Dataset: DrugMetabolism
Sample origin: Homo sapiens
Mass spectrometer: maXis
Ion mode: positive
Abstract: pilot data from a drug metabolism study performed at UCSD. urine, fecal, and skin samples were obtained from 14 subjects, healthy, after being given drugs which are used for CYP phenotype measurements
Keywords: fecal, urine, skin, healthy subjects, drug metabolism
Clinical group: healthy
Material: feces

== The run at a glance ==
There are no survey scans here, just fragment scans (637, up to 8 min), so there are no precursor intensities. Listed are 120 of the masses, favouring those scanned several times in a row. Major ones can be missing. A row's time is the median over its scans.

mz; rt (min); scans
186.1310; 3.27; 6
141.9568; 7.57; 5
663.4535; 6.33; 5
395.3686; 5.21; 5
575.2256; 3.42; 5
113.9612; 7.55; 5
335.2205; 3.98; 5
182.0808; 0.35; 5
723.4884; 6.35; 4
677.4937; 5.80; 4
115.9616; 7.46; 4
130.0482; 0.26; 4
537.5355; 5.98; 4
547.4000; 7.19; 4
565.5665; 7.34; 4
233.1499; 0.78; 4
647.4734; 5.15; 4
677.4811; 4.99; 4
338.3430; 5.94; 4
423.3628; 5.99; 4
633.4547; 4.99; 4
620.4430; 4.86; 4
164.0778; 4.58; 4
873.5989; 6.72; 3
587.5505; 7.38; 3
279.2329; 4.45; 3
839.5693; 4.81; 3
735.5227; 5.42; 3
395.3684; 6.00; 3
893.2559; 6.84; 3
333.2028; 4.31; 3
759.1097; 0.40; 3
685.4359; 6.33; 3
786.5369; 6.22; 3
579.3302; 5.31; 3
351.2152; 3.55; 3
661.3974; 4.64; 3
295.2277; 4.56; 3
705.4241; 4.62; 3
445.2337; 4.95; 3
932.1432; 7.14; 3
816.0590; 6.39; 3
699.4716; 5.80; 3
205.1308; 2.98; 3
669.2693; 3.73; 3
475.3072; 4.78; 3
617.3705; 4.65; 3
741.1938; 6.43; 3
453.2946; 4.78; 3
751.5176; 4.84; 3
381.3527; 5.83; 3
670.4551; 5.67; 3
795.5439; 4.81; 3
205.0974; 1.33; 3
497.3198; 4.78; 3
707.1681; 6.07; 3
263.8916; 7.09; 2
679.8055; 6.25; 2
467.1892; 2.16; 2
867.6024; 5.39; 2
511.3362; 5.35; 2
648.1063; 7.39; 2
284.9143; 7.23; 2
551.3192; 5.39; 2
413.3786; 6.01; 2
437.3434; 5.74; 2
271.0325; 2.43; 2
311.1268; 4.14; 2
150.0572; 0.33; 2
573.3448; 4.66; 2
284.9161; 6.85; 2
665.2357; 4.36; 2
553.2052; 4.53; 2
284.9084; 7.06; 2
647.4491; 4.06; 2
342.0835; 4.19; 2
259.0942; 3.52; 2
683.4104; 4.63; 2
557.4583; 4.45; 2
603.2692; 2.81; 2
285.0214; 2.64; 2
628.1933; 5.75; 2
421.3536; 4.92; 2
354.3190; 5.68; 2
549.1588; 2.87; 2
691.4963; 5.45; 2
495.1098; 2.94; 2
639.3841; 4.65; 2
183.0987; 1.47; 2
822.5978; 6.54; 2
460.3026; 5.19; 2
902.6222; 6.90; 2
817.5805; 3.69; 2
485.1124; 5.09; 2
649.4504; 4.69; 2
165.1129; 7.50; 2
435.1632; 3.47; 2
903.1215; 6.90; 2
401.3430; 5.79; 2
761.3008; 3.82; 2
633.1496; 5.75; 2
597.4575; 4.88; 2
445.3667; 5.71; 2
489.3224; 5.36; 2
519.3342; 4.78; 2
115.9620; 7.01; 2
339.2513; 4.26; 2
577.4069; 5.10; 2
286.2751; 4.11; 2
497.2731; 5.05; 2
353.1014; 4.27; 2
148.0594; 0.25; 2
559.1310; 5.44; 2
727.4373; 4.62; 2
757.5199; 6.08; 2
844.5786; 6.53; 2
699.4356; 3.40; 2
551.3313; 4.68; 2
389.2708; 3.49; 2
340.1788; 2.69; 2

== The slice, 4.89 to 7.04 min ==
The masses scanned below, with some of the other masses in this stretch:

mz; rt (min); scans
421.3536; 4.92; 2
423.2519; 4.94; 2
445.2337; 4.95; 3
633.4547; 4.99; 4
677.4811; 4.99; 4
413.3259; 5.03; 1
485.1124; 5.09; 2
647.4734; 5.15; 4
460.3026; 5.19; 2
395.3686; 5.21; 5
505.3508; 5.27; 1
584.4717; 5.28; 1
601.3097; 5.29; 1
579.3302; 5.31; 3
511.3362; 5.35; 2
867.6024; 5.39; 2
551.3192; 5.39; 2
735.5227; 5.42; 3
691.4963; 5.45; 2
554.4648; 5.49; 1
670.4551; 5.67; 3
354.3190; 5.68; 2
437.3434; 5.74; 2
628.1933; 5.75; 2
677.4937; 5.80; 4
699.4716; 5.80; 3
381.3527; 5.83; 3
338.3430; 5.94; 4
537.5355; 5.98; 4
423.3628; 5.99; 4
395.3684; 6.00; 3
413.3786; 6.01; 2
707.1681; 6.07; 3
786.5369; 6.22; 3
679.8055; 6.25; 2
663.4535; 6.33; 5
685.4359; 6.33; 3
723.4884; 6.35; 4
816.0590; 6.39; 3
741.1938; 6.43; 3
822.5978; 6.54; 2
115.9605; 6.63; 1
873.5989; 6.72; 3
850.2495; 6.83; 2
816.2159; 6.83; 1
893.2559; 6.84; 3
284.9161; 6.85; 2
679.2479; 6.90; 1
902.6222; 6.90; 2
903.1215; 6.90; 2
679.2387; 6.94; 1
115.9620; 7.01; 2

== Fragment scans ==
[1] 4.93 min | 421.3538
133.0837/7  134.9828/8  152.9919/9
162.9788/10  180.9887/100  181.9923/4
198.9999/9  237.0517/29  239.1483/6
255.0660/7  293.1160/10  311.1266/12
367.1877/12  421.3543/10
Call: Composition C23H49O6+; not identified further. A better scan would help confirm this. Much of the strong signal is not assigned to this ion.

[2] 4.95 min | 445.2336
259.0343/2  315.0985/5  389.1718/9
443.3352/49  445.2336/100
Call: Ion formula probably C20H39NaO7P+.

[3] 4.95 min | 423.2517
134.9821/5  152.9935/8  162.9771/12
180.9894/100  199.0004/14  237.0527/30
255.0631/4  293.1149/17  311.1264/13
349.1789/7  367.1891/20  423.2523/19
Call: [M+H]+ of C20H39O7P, probably dibutyl 2-dibutoxyphosphorylbutanedioate, CCCCOC(=O)CC(C(=O)OCCCC)P(=O)(OCCCC)OCCCC.
Possible structures for C20H39O7P [M+H]+ (probability): dibutyl 2-dibutoxyphosphorylbutanedioate, CCCCOC(=O)CC(C(=O)OCCCC)P(=O)(OCCCC)OCCCC (0.76) | none of these (0.24)
Fragment ions: 134.9821 C3H4O4P+ | 152.9935 C3H6O5P+ | 162.9771 C4H4O5P+ | 180.9894 C4H6O6P+ | 237.0527 C8H14O6P+ (C12H26O lost) | 255.0631 C8H16O7P+ (C12H24 lost) | 293.1149 C12H22O6P+ (C8H18O lost) | 311.1264 C12H24O7P+ (C8H16 lost) | 349.1789 C16H30O6P+ (C4H10O lost) | 367.1891 C16H32O7P+ (C4H8 lost) | 423.2523 C20H40O7P+ precursor

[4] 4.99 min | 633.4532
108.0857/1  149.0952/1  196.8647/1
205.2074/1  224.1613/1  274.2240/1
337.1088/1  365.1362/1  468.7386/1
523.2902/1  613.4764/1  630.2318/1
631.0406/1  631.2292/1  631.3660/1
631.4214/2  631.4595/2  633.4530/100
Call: Ion formula probably C32H66NaO10+. This ion alone may not settle the call.

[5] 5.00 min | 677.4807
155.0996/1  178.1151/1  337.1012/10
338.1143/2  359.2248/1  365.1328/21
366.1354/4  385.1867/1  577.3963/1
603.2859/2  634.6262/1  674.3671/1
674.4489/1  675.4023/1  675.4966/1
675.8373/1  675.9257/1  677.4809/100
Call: Composition C34H70NaO11+; not identified further. This ion alone may not settle the call.

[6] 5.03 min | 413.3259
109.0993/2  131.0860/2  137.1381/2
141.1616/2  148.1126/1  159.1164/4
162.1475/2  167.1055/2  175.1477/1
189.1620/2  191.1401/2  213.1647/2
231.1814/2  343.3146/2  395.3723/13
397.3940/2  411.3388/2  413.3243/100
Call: Composition C22H46NaO5+; not identified further. This ion alone may not settle the call.

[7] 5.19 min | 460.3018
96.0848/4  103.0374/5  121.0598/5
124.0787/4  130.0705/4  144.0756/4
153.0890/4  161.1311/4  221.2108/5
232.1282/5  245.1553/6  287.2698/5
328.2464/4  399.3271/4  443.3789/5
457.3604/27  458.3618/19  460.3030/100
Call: Fragments with one fitting formula: 103.0374 C4H7O3+.

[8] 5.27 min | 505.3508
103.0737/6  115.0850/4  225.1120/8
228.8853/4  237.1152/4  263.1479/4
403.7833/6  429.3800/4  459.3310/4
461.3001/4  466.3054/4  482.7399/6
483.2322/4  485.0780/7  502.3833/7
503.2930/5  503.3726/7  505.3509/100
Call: Ion formula probably C28H50NaO6+. This ion alone may not settle the call.

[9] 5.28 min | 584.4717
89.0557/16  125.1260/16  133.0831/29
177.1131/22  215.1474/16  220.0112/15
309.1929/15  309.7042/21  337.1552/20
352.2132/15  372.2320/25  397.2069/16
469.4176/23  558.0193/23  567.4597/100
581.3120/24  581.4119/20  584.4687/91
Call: Composition C30H66NO9+; not identified further. A better scan would help confirm this.

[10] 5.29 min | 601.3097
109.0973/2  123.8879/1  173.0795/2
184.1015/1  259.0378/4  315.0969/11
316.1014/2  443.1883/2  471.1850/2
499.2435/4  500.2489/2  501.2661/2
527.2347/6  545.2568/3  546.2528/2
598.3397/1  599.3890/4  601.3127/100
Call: Ion C28H51NaO10P+, likely [M+Na]+ of C28H51O10P; structure open. A better scan would help confirm this.
Fragment ions: 527.2347 C24H41NaO9P+ (C4H10O lost) | 601.3127 C28H51NaO10P+ precursor

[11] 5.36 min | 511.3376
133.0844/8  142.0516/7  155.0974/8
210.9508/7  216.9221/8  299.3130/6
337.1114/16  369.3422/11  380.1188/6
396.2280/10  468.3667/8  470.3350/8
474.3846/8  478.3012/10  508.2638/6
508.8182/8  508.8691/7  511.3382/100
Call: Ion formula probably C30H48NaO5+. This ion alone may not settle the call.

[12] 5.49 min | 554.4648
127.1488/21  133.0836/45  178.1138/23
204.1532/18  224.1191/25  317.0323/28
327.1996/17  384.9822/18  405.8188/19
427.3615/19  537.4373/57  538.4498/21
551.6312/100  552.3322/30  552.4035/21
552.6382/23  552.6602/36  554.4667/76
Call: Composition C29H64NO8+; not identified further. A better scan would help confirm this. Much of the strong signal is not assigned to this ion.

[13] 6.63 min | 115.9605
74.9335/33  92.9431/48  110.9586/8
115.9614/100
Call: Likely inorganic or metal-containing ion.

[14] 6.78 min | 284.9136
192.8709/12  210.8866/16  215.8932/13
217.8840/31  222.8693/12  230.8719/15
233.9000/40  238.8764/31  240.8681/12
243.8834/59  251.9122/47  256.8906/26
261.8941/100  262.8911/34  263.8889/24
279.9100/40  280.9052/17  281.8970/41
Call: Likely inorganic or metal-containing ion. A better scan would help confirm this.

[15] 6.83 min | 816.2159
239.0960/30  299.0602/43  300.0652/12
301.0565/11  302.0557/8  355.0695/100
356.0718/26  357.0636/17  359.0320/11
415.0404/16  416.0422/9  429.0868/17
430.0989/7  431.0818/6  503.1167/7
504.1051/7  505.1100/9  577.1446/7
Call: Likely siloxane background ion.

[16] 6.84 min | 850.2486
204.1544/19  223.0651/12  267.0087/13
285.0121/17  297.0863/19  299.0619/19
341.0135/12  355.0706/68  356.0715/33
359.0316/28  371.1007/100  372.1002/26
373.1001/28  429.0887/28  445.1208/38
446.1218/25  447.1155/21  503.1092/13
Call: Likely siloxane background ion. A better scan would help confirm this.

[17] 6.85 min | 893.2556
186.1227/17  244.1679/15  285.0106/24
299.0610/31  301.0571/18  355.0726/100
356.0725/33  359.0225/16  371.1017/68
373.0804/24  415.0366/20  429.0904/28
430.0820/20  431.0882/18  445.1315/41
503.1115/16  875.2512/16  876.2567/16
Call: Likely siloxane background ion. A better scan would help confirm this.

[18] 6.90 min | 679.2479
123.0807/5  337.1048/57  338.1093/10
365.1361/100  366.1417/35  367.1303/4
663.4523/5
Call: Candidate ion formulas, none certain: C29H43O18+ 0.16; C33H40N2NaO12+ 0.12.

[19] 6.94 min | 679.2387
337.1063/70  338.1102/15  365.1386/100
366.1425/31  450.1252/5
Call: Unassigned.

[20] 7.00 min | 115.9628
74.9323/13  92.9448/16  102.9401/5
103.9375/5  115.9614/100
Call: Likely inorganic or metal-containing ion. A better scan would help confirm this.

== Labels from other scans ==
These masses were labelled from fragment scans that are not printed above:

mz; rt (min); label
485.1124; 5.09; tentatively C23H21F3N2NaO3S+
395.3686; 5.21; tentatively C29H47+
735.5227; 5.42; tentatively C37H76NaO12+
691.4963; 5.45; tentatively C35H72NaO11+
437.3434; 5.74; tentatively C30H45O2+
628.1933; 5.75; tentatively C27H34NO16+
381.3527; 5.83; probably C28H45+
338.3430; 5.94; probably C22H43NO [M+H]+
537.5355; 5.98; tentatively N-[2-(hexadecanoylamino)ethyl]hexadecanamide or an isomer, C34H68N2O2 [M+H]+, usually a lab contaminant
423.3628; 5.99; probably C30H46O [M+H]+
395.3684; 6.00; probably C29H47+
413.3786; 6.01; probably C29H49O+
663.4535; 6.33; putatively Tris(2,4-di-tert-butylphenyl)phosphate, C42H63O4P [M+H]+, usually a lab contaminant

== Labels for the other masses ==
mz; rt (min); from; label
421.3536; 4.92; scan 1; probably C23H49O6+ (the spectrum may be mixed)
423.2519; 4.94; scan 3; likely dibutyl 2-dibutoxyphosphorylbutanedioate, C20H39O7P [M+H]+, usually a lab contaminant
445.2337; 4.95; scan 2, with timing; probably [M+Na]+ of the molecule that gives 423.2519 (likely dibutyl 2-dibutoxyphosphorylbutanedioate), usually a lab contaminant
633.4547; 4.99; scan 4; tentatively C32H66NaO10+
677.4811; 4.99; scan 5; probably C34H70NaO11+
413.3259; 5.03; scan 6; probably C22H46NaO5+
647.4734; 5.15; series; probably an ethoxylated polymer, in a series 44.026 Da apart in neutral mass
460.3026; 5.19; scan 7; unassigned
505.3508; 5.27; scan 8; tentatively C28H50NaO6+
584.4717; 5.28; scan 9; probably C30H66NO9+
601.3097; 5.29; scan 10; probably C28H51O10P [M+Na]+
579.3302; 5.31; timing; probably [M+H]+ of the molecule that gives 601.3097 (C28H51O10P)
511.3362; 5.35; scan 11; tentatively C30H48NaO5+
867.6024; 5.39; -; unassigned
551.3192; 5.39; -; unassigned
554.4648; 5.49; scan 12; probably C29H64NO8+ (the spectrum may be mixed)
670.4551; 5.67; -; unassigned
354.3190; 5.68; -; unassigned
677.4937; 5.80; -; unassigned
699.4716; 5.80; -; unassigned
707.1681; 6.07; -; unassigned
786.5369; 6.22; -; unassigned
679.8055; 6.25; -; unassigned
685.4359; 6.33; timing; probably [M+Na]+ of the molecule that gives 663.4535 (putatively Tris(2,4-di-tert-butylphenyl)phosphate), usually a lab contaminant
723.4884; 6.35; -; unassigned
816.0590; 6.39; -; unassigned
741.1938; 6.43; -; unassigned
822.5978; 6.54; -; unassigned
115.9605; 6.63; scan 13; probably an inorganic or metal-containing ion
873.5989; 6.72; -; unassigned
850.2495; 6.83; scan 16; probably a siloxane background ion
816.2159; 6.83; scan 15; probably a siloxane background ion
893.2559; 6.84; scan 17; probably a siloxane background ion
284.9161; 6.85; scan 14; probably an inorganic or metal-containing ion
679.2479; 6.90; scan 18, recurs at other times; unassigned (perhaps background, or a peak's tail)
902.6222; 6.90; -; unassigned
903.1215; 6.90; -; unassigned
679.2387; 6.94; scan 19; unassigned
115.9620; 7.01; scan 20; probably an inorganic or metal-containing ion

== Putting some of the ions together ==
- At 4.94 min, 2 masses probably come from one molecule, likely dibutyl 2-dibutoxyphosphorylbutanedioate (C20H39O7P), usually a lab contaminant: 423.2519 [M+H]+ and 445.2337 [M+Na]+.
- At 5.29 min, 2 masses probably come from one molecule, C28H51O10P: 601.3097 [M+Na]+ and 579.3302 [M+H]+.
- At 6.33 min, 2 masses probably come from one molecule, putatively Tris(2,4-di-tert-butylphenyl)phosphate (C42H63O4P), usually a lab contaminant: 663.4535 [M+H]+ and 685.4359 [M+Na]+.